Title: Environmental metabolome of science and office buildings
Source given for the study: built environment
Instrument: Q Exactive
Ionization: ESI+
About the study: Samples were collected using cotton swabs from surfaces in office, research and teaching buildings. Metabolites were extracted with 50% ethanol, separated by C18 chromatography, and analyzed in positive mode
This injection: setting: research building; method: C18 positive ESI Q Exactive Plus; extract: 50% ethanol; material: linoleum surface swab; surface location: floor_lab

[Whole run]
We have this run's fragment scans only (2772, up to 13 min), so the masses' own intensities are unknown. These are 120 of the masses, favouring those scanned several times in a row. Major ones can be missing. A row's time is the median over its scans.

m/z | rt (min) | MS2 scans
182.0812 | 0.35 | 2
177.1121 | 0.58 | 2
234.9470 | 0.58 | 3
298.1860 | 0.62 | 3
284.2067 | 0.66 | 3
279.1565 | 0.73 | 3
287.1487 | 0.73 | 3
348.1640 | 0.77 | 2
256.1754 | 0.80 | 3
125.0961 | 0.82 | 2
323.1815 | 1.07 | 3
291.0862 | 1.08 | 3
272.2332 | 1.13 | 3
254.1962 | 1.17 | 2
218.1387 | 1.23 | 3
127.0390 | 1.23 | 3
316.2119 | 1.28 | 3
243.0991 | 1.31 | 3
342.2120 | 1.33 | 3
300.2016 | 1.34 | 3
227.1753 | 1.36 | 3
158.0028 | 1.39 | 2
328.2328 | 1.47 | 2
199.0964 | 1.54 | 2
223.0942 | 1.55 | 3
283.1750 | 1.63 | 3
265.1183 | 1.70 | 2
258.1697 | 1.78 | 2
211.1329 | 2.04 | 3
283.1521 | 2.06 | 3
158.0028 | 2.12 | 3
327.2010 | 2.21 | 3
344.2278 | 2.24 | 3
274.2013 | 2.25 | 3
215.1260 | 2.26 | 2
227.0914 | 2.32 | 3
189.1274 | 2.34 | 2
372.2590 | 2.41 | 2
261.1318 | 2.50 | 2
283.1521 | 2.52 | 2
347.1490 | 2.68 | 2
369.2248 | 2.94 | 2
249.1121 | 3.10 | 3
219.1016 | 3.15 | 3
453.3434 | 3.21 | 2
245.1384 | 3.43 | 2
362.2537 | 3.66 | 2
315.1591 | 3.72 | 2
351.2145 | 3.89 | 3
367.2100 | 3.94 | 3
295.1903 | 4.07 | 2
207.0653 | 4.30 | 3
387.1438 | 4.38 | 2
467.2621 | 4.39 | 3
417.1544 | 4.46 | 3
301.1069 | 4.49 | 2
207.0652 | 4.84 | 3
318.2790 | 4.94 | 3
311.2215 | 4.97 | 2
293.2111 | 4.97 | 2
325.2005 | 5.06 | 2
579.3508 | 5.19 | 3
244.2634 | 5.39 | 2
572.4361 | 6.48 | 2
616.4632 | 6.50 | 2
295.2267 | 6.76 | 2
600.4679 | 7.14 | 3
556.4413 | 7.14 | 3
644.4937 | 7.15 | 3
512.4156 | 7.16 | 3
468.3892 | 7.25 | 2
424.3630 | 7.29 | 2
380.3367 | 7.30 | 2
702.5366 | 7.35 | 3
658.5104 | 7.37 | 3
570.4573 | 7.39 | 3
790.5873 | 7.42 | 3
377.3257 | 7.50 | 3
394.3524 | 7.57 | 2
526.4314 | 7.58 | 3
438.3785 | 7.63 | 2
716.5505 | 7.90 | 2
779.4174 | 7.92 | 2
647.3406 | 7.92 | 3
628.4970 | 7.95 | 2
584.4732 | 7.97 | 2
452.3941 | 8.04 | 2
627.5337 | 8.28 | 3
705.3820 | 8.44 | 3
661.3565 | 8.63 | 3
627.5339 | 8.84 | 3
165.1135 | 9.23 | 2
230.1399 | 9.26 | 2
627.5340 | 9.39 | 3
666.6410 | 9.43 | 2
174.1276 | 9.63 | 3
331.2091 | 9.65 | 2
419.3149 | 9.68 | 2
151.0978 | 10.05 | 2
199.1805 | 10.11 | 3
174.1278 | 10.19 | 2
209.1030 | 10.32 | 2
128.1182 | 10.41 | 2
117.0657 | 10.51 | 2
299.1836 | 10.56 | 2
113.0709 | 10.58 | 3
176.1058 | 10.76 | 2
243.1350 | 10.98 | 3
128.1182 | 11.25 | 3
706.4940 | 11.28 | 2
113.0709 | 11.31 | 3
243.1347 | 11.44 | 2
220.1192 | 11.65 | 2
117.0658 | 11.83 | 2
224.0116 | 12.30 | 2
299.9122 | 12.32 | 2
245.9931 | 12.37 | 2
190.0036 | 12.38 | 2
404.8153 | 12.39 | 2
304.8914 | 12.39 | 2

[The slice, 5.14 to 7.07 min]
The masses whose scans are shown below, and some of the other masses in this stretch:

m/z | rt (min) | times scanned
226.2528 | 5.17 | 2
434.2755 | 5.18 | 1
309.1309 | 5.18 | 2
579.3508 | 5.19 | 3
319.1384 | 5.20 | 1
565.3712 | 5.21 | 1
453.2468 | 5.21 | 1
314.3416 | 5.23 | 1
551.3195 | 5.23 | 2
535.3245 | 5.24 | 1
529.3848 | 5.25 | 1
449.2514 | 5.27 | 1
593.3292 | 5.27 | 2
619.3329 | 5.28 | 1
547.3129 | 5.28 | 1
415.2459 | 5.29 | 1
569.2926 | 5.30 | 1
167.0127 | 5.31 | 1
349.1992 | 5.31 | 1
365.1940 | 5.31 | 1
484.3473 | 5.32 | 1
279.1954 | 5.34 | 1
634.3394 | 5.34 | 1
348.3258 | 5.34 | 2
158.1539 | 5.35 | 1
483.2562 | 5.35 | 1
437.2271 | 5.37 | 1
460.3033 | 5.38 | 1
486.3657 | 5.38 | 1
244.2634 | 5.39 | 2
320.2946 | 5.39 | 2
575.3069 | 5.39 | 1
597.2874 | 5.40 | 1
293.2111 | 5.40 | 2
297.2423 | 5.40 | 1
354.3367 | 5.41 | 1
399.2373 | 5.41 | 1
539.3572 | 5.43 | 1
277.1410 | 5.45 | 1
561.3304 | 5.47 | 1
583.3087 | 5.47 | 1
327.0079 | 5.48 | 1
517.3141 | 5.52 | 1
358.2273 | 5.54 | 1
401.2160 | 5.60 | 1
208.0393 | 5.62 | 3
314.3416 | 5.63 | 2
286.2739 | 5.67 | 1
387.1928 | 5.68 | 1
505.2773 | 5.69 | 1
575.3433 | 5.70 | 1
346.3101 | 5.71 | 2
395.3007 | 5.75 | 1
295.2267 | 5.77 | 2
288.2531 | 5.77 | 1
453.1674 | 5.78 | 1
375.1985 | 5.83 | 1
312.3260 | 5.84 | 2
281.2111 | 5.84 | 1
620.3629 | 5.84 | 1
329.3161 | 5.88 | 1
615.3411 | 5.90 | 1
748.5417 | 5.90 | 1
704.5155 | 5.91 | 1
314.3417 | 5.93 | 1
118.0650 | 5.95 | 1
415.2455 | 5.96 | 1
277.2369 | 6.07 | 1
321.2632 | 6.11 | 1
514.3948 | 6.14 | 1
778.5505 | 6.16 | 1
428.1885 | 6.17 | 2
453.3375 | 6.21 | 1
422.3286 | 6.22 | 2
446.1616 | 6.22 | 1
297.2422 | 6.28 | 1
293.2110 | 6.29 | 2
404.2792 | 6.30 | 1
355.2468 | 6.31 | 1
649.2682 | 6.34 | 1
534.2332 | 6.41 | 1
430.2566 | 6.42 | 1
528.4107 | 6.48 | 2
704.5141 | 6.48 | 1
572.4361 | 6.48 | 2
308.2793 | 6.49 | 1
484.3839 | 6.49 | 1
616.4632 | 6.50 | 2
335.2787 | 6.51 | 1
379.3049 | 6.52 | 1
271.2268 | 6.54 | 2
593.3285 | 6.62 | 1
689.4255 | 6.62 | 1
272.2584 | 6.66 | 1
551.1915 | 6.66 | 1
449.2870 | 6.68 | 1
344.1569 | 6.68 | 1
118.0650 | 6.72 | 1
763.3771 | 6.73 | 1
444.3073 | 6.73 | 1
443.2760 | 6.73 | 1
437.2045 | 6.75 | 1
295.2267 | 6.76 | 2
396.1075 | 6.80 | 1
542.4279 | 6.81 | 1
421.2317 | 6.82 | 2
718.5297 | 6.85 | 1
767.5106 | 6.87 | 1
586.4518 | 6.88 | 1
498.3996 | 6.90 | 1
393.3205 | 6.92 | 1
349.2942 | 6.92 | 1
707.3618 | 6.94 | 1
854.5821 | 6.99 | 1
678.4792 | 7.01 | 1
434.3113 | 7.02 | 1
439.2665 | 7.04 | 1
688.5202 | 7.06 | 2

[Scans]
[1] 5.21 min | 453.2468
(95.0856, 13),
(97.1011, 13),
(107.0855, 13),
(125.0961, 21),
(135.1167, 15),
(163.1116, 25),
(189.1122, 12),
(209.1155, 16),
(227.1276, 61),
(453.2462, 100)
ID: Best ion formula, uncertain: C22H38NaO8+. This spectrum alone may not be enough to confirm it.
Peaks: 453.2462 = precursor; 227.1276 = C12H19O4+; 209.1155 = C10H18NaO3+; 189.1122 = C9H17O4+; 163.1116 = C11H15O+; 135.1167 = C10H15+; 125.0961 = C8H13O+; 107.0855 = C8H11+; 97.1011 = C7H13+; 95.0856 = C7H11+

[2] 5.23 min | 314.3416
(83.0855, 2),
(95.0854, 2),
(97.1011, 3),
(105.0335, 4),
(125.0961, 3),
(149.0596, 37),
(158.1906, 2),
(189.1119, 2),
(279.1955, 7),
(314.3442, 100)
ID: Fragments with one fitting formula: 97.1011 C7H13+, 95.0854 C7H11+, 83.0855 C6H11+.

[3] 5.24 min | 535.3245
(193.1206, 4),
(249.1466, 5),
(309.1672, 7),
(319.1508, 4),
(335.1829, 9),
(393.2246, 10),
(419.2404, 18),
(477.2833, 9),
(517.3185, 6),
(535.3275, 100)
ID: Tentative formulas, best first: C28H48NaO8+ 0.25.

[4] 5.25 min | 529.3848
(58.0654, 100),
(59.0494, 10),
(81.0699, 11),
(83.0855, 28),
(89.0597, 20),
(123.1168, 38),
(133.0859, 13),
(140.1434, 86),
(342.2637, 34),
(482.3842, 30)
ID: Ion C28H53N2O7+, likely [M+H]+ of C28H52N2O7; structure open.
Peaks: 342.2637 = C19H36NO4+ loss of C9H17NO3; 140.1434 = C9H18N+; 123.1168 = C9H15+; 83.0855 = C6H11+; 81.0699 = C6H9+; 59.0494 = C3H7O+; 58.0654 = C3H8N+

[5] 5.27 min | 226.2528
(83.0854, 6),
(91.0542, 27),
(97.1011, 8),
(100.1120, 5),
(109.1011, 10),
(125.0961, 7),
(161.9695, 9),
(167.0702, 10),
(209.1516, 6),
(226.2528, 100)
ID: Ion C15H32N+, likely [M+H]+ of C15H31N; structure open.

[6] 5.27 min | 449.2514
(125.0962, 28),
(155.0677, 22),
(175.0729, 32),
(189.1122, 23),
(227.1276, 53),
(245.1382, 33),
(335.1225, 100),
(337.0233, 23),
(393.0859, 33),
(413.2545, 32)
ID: Fragments with one fitting formula: 125.0962 C8H13O+.

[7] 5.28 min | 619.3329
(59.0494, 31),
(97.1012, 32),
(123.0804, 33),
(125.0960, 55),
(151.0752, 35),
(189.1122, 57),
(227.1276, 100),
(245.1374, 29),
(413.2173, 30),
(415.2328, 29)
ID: Best ion formula, uncertain: C30H51O13+.
Peaks: 415.2328 = C21H35O8+; 413.2173 = C21H33O8+; 245.1374 = C12H21O5+; 227.1276 = C12H19O4+; 189.1122 = C9H17O4+; 151.0752 = C9H11O2+; 125.0960 = C8H13O+; 123.0804 = C8H11O+; 97.1012 = C7H13+; 59.0494 = C3H7O+

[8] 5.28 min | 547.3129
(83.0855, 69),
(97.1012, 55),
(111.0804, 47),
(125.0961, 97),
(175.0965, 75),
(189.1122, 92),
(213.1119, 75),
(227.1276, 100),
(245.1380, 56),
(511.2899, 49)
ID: Best ion formula, uncertain: C27H47O11+.
Peaks: 511.2899 = C27H43O9+ loss of 2 H2O; 245.1380 = C12H21O5+; 227.1276 = C12H19O4+; 213.1119 = C11H17O4+; 189.1122 = C9H17O4+; 175.0965 = C8H15O4+; 125.0961 = C8H13O+; 111.0804 = C7H11O+; 97.1012 = C7H13+; 83.0855 = C6H11+

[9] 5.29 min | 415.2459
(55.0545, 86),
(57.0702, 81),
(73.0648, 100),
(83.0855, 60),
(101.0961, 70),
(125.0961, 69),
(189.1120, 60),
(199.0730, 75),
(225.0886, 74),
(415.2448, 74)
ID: Ion C18H40O8P+, likely [M+H]+ of C18H39O8P; structure open. Likely class: Organic phosphoric acids and derivatives.
Peaks: 415.2448 = precursor; 225.0886 = C8H18O5P+ loss of C10H22O3; 199.0730 = C6H16O5P+; 189.1120 = C9H17O4+; 125.0961 = C8H13O+; 101.0961 = C6H13O+; 83.0855 = C6H11+; 73.0648 = C4H9O+; 57.0702 = C4H9+; 55.0545 = C4H7+
Chance of each structure for C18H39O8P [M+H]+: bis(2-butoxyethyl) 2-(4-hydroxybutoxy)ethyl phosphate, CCCCOCCOP(=O)(OCCOCCCC)OCCOCCCCO (0.10); bis(2-butoxyethyl) 2-(3-hydroxybutoxy)ethyl phosphate, CCCCOCCOP(=O)(OCCOCCCC)OCCOCCC(C)O (0.08); none of these (0.82)

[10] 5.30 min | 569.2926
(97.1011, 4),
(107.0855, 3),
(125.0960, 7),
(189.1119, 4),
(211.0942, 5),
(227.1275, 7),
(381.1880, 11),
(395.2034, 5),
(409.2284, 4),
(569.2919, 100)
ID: Best ion formula, uncertain: C27H46NaO11+.
Peaks: 569.2919 = precursor; 395.2034 = C19H32NaO7+ loss of C8H14O4; 381.1880 = C18H30NaO7+ loss of C9H16O4; 227.1275 = C12H19O4+; 211.0942 = C9H16NaO4+; 189.1119 = C9H17O4+; 125.0960 = C8H13O+; 107.0855 = C8H11+; 97.1011 = C7H13+

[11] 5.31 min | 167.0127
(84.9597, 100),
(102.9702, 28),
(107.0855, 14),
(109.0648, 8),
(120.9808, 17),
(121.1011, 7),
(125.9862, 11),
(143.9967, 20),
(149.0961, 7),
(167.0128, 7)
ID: Likely inorganic or metal-containing ion.

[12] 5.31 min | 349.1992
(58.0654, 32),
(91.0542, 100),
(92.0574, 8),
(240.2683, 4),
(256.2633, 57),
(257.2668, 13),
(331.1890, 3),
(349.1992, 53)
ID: Ion C18H30NaO5+, likely [M+Na]+ of C18H30O5; structure open.

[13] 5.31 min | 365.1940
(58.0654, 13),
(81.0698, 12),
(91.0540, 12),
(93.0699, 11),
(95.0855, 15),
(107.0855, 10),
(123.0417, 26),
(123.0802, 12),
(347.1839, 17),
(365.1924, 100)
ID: Best ion formula, uncertain: C18H30NaO6+. This scan alone may not settle the call.
Peaks: 365.1924 = precursor; 347.1839 = C18H28NaO5+ loss of H2O; 123.0802 = C8H11O+; 123.0417 = C5H8NaO2+; 107.0855 = C8H11+; 95.0855 = C7H11+; 93.0699 = C7H9+; 91.0540 = C7H7+; 81.0698 = C6H9+

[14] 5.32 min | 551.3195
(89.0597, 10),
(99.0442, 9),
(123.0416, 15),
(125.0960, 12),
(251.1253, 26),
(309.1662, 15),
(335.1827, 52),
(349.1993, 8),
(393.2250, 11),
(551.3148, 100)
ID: Fragments with one fitting formula: 125.0960 C8H13O+, 99.0442 C5H7O2+, 89.0597 C4H9O2+. Often a marker: 89.0597 (polyethylene glycol unit); isomers are possible.

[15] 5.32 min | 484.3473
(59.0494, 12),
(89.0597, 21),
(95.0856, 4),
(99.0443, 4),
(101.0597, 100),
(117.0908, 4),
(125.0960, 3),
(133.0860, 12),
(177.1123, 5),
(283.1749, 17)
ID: Ion C23H50NO9+, likely [M+NH4]+ of C23H46O9; structure open.
Peaks: 283.1749 = C12H27O7+; 177.1123 = C8H17O4+; 133.0860 = C6H13O3+; 117.0908 = C6H13O2+; 101.0597 = C5H9O2+; 99.0443 = C5H7O2+; 89.0597 = C4H9O2+; 59.0494 = C3H7O+

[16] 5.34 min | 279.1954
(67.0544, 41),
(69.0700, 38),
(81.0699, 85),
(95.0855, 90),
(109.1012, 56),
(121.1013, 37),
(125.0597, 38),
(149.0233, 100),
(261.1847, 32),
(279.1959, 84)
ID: Ion formula C17H27O3+; adduct and structure open.
Peaks: 279.1959 = precursor; 261.1847 = C17H25O2+ loss of H2O; 125.0597 = C7H9O2+ loss of C10H18O; 121.1013 = C9H13+ loss of C8H14O3; 109.1012 = C8H13+ loss of C9H14O3; 95.0855 = C7H11+ loss of C10H16O3; 81.0699 = C6H9+ loss of C11H18O3; 69.0700 = C5H9+; 67.0544 = C5H7+

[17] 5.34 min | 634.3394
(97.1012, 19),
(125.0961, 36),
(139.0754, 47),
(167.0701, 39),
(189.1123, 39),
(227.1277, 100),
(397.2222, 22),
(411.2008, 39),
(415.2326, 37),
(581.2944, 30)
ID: Fragments with one fitting formula: 125.0961 C8H13O+, 97.1012 C7H13+.

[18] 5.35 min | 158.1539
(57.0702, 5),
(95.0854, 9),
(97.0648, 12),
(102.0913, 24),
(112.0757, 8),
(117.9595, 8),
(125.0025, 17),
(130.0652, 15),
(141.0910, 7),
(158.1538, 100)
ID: Ion C9H20NO+, likely [M+H]+ of C9H19NO; structure open.

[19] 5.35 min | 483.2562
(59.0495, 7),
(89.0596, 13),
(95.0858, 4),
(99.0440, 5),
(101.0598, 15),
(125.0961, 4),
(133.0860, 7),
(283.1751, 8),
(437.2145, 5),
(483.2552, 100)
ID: Best ion formula, uncertain: C23H40NaO9+.
Peaks: 483.2552 = precursor; 437.2145 = C21H34NaO8+ loss of C2H6O; 283.1751 = C12H27O7+; 133.0860 = C6H13O3+; 125.0961 = C8H13O+; 101.0598 = C5H9O2+; 99.0440 = C5H7O2+; 95.0858 = C7H11+; 89.0596 = C4H9O2+; 59.0495 = C3H7O+

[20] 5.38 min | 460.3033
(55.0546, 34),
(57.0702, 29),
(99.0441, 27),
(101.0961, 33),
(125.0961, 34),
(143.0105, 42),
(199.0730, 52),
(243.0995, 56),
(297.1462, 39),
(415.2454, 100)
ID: Ion C20H47NO8P+, likely [M+NH4]+ of C20H43O8P; structure open.
Peaks: 415.2454 = C18H40O8P+ loss of C2H7N; 243.0995 = C8H20O6P+; 199.0730 = C6H16O5P+; 143.0105 = C2H8O5P+; 125.0961 = C8H13O+; 101.0961 = C6H13O+; 99.0441 = C5H7O2+; 57.0702 = C4H9+; 55.0546 = C4H7+

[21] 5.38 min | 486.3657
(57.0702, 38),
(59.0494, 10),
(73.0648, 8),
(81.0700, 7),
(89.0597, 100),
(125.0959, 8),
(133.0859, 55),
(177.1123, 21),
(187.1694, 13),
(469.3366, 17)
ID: Tentatively CCCCCCCOCCOCCOCCOCCOCCOCCOCCOCCO (C23H48O9, [M+NH4]+). Likely class: Organooxygen compounds.
Peaks: 469.3366 = C23H49O9+ loss of NH3; 187.1694 = C11H23O2+; 177.1123 = C8H17O4+; 133.0859 = C6H13O3+; 125.0959 = C8H13O+; 89.0597 = C4H9O2+; 81.0700 = C6H9+; 73.0648 = C4H9O+; 59.0494 = C3H7O+; 57.0702 = C4H9+
Chance of each structure for C23H48O9 [M+NH4]+: CCCCCCCOCCOCCOCCOCCOCCOCCOCCOCCO (0.50); CCC(C)CCCOCCOCCOCCOCCOCCOCCOCCOCCO (0.03); none of these (0.47)

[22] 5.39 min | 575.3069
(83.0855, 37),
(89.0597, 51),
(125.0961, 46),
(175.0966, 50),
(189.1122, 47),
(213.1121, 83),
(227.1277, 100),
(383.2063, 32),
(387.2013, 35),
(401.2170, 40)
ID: Best ion formula, uncertain: C28H47O12+.
Peaks: 401.2170 = C20H33O8+ loss of C8H14O4; 387.2013 = C19H31O8+ loss of C9H16O4; 383.2063 = C20H31O7+ loss of C8H16O5; 227.1277 = C12H19O4+; 213.1121 = C11H17O4+; 189.1122 = C9H17O4+; 175.0966 = C8H15O4+; 125.0961 = C8H13O+; 89.0597 = C4H9O2+; 83.0855 = C6H11+

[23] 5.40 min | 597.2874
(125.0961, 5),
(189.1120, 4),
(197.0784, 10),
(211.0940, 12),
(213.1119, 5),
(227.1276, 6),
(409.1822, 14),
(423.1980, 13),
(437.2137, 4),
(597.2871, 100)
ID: Best ion formula, uncertain: C28H46NaO12+.
Peaks: 597.2871 = precursor; 437.2137 = C21H34NaO8+ loss of C7H12O4; 423.1980 = C20H32NaO8+ loss of C8H14O4; 409.1822 = C19H30NaO8+ loss of C9H16O4; 227.1276 = C12H19O4+; 213.1119 = C11H17O4+; 211.0940 = C9H16NaO4+; 197.0784 = C8H14NaO4+; 189.1120 = C9H17O4+; 125.0961 = C8H13O+

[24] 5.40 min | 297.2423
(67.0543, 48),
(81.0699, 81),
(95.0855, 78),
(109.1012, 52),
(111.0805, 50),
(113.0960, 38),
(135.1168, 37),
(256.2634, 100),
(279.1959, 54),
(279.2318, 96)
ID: Ion formula C18H33O3+; adduct and structure open.
Peaks: 279.2318 = C18H31O2+ loss of H2O; 135.1168 = C10H15+ loss of C8H18O3; 113.0960 = C7H13O+ loss of C11H20O2; 111.0805 = C7H11O+ loss of C11H22O2; 109.1012 = C8H13+ loss of C10H20O3; 95.0855 = C7H11+; 81.0699 = C6H9+; 67.0543 = C5H7+

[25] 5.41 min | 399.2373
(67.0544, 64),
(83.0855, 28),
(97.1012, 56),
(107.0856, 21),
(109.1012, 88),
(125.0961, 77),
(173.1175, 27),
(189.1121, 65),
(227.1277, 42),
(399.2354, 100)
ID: Ion C21H35O7+, likely [M+H]+ of C21H34O7; structure open.
Peaks: 399.2354 = precursor; 227.1277 = C12H19O4+ loss of C9H16O3; 189.1121 = C9H17O4+; 173.1175 = C9H17O3+; 125.0961 = C8H13O+; 109.1012 = C8H13+; 107.0856 = C8H11+; 97.1012 = C7H13+; 83.0855 = C6H11+; 67.0544 = C5H7+

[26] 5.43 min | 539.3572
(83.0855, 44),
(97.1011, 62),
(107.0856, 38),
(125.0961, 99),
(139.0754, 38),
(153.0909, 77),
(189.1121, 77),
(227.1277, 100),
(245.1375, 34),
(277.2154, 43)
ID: Best ion formula, uncertain: C30H51O8+. This scan alone may not settle the call.
Peaks: 277.2154 = C18H29O2+; 245.1375 = C12H21O5+; 227.1277 = C12H19O4+; 189.1121 = C9H17O4+; 153.0909 = C9H13O2+; 139.0754 = C8H11O2+; 125.0961 = C8H13O+; 107.0856 = C8H11+; 97.1011 = C7H13+; 83.0855 = C6H11+

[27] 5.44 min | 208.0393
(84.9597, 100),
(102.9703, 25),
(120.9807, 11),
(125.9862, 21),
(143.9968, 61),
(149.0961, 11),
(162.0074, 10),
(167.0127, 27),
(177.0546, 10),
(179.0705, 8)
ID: Reads as calcium adduct ion (CaC7H10N3O2+).

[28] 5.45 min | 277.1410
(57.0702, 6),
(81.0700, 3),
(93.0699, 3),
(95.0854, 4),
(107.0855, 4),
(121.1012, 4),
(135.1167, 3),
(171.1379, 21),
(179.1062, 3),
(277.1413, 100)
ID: Best ion formula, uncertain: C14H22NaO4+.
Peaks: 277.1413 = precursor; 179.1062 = C11H15O2+ loss of C3H7NaO2; 171.1379 = C10H19O2+ loss of C4H3NaO2; 135.1167 = C10H15+ loss of C4H7NaO4; 121.1012 = C9H13+ loss of C5H9NaO4; 107.0855 = C8H11+ loss of C6H11NaO4; 95.0854 = C7H11+ loss of C7H11NaO4; 93.0699 = C7H9+ loss of C7H13NaO4; 81.0700 = C6H9+ loss of C8H13NaO4; 57.0702 = C4H9+

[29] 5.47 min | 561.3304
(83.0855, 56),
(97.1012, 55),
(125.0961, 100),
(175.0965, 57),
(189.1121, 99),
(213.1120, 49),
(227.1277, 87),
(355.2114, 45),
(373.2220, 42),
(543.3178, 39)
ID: Fragments with one fitting formula: 125.0961 C8H13O+, 97.1012 C7H13+, 83.0855 C6H11+. Tentative formulas, best first: C27H50N2O8P+ 0.10.

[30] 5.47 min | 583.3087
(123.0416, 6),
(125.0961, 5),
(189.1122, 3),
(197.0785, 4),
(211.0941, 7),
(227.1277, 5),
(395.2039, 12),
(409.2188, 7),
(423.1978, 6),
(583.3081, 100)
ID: Best ion formula, uncertain: C28H48NaO11+.
Peaks: 583.3081 = precursor; 423.1978 = C20H32NaO8+ loss of C8H16O3; 409.2188 = C20H34NaO7+ loss of C8H14O4; 395.2039 = C19H32NaO7+ loss of C9H16O4; 227.1277 = C12H19O4+; 211.0941 = C9H16NaO4+; 197.0785 = C8H14NaO4+; 189.1122 = C9H17O4+; 125.0961 = C8H13O+; 123.0416 = C5H8NaO2+

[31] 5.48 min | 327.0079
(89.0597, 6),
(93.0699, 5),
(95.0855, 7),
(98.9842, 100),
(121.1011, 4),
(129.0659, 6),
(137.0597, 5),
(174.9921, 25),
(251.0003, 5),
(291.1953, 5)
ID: Ion formula C9H19Cl3O4P+; adduct and structure open. Likely class: Organic phosphoric acids and derivatives.
Peaks: 95.0855 = C7H11+; 93.0699 = C7H9+
Chance of each structure for C9H18Cl3O4P [M+H]+: Tris(1-chloro-2-propyl)phosphate, CC(CCl)OP(=O)(OC(C)CCl)OC(C)CCl (0.28); bis(1-chloropropan-2-yl) 2-chloropropyl phosphate, CC(Cl)COP(=O)(OC(C)CCl)OC(C)CCl (0.05); Tris(2-chloropropyl) phosphate, CC(Cl)COP(=O)(OCC(C)Cl)OCC(C)Cl (0.04); none of these (0.63)

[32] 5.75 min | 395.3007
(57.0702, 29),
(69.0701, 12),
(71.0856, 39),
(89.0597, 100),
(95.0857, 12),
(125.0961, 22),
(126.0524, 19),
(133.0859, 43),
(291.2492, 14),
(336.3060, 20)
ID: Best ion formula, uncertain: C20H43O7+. Another ion of the same compound would help confirm this.
Peaks: 133.0859 = C6H13O3+; 125.0961 = C8H13O+; 95.0857 = C7H11+; 89.0597 = C4H9O2+; 71.0856 = C5H11+; 69.0701 = C5H9+; 57.0702 = C4H9+

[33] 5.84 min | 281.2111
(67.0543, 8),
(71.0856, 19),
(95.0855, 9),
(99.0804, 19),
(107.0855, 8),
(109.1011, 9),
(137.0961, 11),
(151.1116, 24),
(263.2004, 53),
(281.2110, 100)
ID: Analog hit: FA 18:2;O3 | [M+H-2H2O]+ | delta -12.0000 | -C. (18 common, 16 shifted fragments) Ion formula C17H29O3+. The link is tentative.
Peaks: 281.2110 = precursor; 263.2004 = C17H27O2+ loss of H2O; 151.1116 = C10H15O+ loss of C7H14O2; 137.0961 = C9H13O+ loss of C8H16O2; 109.1011 = C8H13+ loss of C9H16O3; 107.0855 = C8H11+ loss of C9H18O3; 95.0855 = C7H11+ loss of C10H18O3; 71.0856 = C5H11+; 67.0543 = C5H7+

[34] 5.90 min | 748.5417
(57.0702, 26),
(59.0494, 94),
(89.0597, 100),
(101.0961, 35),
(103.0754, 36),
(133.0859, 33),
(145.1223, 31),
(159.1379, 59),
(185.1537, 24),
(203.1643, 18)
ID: Ion C36H78NO14+, likely [M+NH4]+ of C36H74O14; structure open. Likely class: Organooxygen compounds.
Peaks: 203.1643 = C11H23O3+; 185.1537 = C11H21O2+; 159.1379 = C9H19O2+; 145.1223 = C8H17O2+; 133.0859 = C6H13O3+; 103.0754 = C5H11O2+; 101.0961 = C6H13O+; 89.0597 = C4H9O2+; 59.0494 = C3H7O+; 57.0702 = C4H9+

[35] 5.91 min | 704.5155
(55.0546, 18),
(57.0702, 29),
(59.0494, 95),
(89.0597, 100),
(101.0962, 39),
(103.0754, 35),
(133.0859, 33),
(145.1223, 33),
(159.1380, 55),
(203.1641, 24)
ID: Ion C34H74NO13+, likely [M+NH4]+ of C34H70O13; structure open. Likely class: Organooxygen compounds.
Peaks: 203.1641 = C11H23O3+; 159.1380 = C9H19O2+; 145.1223 = C8H17O2+; 133.0859 = C6H13O3+; 103.0754 = C5H11O2+; 101.0962 = C6H13O+; 89.0597 = C4H9O2+; 59.0494 = C3H7O+; 57.0702 = C4H9+; 55.0546 = C4H7+

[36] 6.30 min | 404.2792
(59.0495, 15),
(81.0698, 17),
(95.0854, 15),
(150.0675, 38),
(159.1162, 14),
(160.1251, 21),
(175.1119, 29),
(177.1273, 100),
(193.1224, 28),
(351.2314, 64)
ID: Ion C24H38NO4+, likely [M+NH4]+ of C24H34O4; structure open.
Peaks: 351.2314 = C24H31O2+ loss of 2 H2O + NH3; 193.1224 = C12H17O2+; 177.1273 = C12H17O+; 175.1119 = C12H15O+; 160.1251 = C12H16+•; 159.1162 = C12H15+; 150.0675 = C9H10O2+•; 95.0854 = C7H11+; 81.0698 = C6H9+; 59.0495 = C3H7O+

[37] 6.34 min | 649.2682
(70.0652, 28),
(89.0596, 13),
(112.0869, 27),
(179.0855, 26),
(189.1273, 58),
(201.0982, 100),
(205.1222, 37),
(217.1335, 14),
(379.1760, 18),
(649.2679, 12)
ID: Ion C34H41N4O7S+, likely [M+H]+ of C34H40N4O7S; structure open.
Peaks: 649.2679 = precursor; 217.1335 = C13H17N2O+; 205.1222 = C13H17O2+; 201.0982 = C7H13N4O3+; 189.1273 = C13H17O+; 112.0869 = C5H10N3+; 70.0652 = C4H8N+

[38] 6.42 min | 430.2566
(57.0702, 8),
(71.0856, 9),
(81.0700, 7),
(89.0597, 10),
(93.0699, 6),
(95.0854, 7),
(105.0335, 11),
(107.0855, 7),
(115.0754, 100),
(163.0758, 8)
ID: Ion C18H41NO8P+, likely [M+NH4]+ of C18H37O8P; structure open. Likely class: Organic phosphoric acids and derivatives. Another ion of the same compound would help confirm this.
Peaks: 163.0758 = C10H11O2+; 115.0754 = C6H11O2+; 107.0855 = C8H11+; 105.0335 = C7H5O+; 95.0854 = C7H11+; 93.0699 = C7H9+; 89.0597 = C4H9O2+; 81.0700 = C6H9+; 71.0856 = C5H11+; 57.0702 = C4H9+

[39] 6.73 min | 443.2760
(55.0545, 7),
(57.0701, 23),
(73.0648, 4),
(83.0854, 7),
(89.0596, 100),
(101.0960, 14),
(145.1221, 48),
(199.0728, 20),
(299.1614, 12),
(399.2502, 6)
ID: Ion C20H44O8P+, likely [M+H]+ of C20H43O8P; structure open. Likely class: Organic phosphoric acids and derivatives.
Peaks: 399.2502 = C18H40O7P+ loss of C2H4O; 299.1614 = C12H28O6P+ loss of C8H16O2; 199.0728 = C6H16O5P+; 145.1221 = C8H17O2+; 101.0960 = C6H13O+; 89.0596 = C4H9O2+; 83.0854 = C6H11+; 73.0648 = C4H9O+; 57.0701 = C4H9+; 55.0545 = C4H7+
Chance of each structure for C20H43O8P [M+H]+: CCCCOCCOCCOP(=O)(OCCOCCCC)OCCOCCCC (in silico) (0.09); CCCCOCCOCCOP(=O)(OCCCC)OCCOCCOCCCC (in silico) (0.08); none of these (0.83)

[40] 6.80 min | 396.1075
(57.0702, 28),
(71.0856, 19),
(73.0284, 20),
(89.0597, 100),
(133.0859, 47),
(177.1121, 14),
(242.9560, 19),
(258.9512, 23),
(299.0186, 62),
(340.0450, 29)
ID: Neutral losses: C4H8 to 340.0450. Tentative formulas, best first: C21H18NO7+ 0.54; C13H22N3O9S+ 0.37. Under C21H18NO7+: peaks explained: 340.0450 C17H10NO7+, 89.0597 C4H9O2+, 73.0284 C3H5O2+, 57.0702 C4H9+.

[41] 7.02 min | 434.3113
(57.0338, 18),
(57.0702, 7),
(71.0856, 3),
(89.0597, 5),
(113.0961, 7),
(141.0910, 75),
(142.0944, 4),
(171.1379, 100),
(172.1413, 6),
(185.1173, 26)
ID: Ion C22H44NO7+, likely [M+NH4]+ of C22H40O7; structure open.
Peaks: 185.1173 = C10H17O3+; 171.1379 = C10H19O2+; 141.0910 = C8H13O2+; 113.0961 = C7H13O+; 89.0597 = C4H9O2+; 57.0702 = C4H9+; 57.0338 = C3H5O+

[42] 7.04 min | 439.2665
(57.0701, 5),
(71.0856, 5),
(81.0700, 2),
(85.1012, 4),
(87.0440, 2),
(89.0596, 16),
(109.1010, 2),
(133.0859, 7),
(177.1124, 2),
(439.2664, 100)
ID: Appears at about the same time as scan 41, and together they fit one molecule, C22H40O7, as [M+NH4]+ there and [M+Na]+ here. That would make the ion C22H40NaO7+.
Peaks: 439.2664 = precursor; 177.1124 = C8H17O4+; 133.0859 = C6H13O3+; 109.1010 = C8H13+; 89.0596 = C4H9O2+; 87.0440 = C4H7O2+; 85.1012 = C6H13+; 81.0700 = C6H9+; 71.0856 = C5H11+; 57.0701 = C4H9+

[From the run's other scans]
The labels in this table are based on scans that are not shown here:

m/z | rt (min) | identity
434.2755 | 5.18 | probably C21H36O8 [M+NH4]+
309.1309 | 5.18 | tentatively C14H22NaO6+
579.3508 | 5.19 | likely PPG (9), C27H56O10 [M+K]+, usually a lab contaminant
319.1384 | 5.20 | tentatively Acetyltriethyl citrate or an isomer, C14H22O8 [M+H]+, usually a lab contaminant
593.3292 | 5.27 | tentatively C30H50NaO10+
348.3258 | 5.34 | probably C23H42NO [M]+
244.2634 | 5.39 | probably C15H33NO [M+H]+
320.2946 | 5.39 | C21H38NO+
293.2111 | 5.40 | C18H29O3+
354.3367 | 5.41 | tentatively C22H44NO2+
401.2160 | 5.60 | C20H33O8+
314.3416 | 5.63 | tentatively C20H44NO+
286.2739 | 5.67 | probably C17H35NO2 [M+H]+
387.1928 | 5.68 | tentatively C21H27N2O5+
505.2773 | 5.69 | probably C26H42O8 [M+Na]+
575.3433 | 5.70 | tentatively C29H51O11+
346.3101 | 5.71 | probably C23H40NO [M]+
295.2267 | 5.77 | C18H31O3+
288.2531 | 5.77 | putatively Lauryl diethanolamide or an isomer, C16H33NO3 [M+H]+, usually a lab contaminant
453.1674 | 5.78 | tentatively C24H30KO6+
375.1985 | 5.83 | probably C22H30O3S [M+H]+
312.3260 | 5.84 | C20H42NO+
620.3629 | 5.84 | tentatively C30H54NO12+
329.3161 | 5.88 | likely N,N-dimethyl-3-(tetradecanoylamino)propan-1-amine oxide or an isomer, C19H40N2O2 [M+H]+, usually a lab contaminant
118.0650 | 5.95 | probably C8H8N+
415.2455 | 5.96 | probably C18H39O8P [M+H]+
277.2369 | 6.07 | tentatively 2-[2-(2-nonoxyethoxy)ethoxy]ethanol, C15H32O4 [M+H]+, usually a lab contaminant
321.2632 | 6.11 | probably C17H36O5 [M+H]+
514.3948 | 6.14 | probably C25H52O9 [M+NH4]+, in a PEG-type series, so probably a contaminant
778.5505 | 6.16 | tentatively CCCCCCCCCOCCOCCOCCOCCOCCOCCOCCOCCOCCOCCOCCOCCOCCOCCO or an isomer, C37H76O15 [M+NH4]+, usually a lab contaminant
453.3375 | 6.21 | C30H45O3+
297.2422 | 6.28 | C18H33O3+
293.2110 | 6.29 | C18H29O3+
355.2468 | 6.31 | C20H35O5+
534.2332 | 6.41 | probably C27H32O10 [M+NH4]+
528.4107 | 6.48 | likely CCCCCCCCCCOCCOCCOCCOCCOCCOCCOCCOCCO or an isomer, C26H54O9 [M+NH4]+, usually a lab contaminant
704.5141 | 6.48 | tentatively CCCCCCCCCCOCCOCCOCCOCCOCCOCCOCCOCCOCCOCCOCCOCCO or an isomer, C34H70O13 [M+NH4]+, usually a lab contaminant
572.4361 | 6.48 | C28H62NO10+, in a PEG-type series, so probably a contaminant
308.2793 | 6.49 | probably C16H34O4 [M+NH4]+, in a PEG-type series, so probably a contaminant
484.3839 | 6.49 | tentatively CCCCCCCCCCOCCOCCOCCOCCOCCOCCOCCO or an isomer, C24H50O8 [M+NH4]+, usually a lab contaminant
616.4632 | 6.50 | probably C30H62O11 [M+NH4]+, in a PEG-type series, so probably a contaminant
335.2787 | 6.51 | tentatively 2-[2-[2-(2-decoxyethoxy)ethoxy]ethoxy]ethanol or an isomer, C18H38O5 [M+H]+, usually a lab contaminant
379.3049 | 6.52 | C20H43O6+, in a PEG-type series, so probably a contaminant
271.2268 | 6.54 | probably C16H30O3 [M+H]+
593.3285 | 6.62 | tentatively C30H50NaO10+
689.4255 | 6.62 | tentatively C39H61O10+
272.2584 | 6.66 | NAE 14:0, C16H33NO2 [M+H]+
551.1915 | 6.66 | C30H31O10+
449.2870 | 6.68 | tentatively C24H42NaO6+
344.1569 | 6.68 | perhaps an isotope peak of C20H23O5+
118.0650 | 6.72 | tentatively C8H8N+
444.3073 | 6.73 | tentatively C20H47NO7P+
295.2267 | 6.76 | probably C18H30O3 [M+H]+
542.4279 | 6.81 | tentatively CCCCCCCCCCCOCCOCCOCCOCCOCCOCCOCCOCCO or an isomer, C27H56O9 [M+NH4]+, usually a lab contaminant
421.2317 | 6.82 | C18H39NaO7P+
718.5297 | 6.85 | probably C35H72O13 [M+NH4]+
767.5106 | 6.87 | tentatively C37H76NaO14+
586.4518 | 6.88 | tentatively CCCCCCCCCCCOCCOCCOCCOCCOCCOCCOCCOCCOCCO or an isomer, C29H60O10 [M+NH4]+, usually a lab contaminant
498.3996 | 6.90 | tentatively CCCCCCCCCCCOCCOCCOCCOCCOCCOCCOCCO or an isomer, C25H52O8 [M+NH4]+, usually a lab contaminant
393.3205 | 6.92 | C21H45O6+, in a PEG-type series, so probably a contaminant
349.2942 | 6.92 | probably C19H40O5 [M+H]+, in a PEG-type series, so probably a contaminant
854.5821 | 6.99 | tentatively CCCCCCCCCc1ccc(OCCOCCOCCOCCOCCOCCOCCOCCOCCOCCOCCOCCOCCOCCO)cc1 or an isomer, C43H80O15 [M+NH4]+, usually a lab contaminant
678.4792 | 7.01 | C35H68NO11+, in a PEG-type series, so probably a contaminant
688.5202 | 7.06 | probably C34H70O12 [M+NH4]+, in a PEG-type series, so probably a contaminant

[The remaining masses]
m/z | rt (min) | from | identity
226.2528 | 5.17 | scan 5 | probably C15H31N [M+H]+
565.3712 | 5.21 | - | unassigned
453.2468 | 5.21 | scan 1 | tentatively C22H38NaO8+
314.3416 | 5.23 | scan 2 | unassigned
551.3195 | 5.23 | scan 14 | unassigned
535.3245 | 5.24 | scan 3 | unassigned
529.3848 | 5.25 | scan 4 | probably C28H52N2O7 [M+H]+
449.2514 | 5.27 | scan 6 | unassigned
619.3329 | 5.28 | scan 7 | tentatively C30H51O13+
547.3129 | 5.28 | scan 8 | tentatively C27H47O11+
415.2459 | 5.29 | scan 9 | probably C18H39O8P [M+H]+
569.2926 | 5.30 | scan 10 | tentatively C27H46NaO11+
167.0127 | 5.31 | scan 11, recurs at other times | probably an inorganic or metal-containing ion (perhaps background, or a peak's tail)
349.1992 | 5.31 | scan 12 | probably C18H30O5 [M+Na]+
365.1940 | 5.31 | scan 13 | tentatively C18H30NaO6+
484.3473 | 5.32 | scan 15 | probably C23H46O9 [M+NH4]+
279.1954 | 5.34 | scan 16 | C17H27O3+
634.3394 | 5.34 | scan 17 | unassigned
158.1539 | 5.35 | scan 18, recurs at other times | probably C9H19NO [M+H]+ (perhaps background, or a peak's tail)
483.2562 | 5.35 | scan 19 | tentatively C23H40NaO9+
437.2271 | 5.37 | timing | probably [M+Na]+ of the molecule that gives 415.2459 (C18H39O8P)
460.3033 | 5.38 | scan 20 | probably C20H43O8P [M+NH4]+
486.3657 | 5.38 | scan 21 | tentatively CCCCCCCOCCOCCOCCOCCOCCOCCOCCOCCO, C23H48O9 [M+NH4]+, usually a lab contaminant
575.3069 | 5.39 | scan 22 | tentatively C28H47O12+
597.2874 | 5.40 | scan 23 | tentatively C28H46NaO12+
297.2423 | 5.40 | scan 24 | C18H33O3+
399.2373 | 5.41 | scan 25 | probably C21H34O7 [M+H]+
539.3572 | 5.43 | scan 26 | tentatively C30H51O8+
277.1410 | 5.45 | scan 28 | tentatively C14H22NaO4+
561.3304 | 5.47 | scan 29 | unassigned
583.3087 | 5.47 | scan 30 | tentatively C28H48NaO11+
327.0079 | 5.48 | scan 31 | C9H19Cl3O4P+
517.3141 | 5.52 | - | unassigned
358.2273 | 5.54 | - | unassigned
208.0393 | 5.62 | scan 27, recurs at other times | probably a calcium adduct ion (perhaps background, or a peak's tail)
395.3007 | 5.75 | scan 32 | tentatively C20H43O7+
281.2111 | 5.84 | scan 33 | C17H29O3+
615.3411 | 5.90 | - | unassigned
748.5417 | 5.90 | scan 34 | probably C36H74O14 [M+NH4]+
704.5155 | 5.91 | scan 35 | probably C34H70O13 [M+NH4]+
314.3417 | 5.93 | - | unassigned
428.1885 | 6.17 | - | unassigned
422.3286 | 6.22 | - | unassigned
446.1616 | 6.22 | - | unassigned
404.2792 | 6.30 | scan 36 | probably C24H34O4 [M+NH4]+
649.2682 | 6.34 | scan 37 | probably C34H40N4O7S [M+H]+
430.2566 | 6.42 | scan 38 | probably C18H37O8P [M+NH4]+
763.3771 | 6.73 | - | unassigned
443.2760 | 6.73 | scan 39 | probably C20H43O8P [M+H]+
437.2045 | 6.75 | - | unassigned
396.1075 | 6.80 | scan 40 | unassigned
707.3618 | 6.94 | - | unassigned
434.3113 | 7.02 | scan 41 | probably C22H40O7 [M+NH4]+
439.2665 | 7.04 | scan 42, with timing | probably [M+Na]+ of the molecule that gives 434.3113 (C22H40O7)

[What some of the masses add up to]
- At 5.29 min, 2 masses probably come from one molecule, C18H39O8P: 415.2459 [M+H]+ and 437.2271 [M+Na]+.
- At 7.02 min, 2 masses probably come from one molecule, C22H40O7: 434.3113 [M+NH4]+ and 439.2665 [M+Na]+.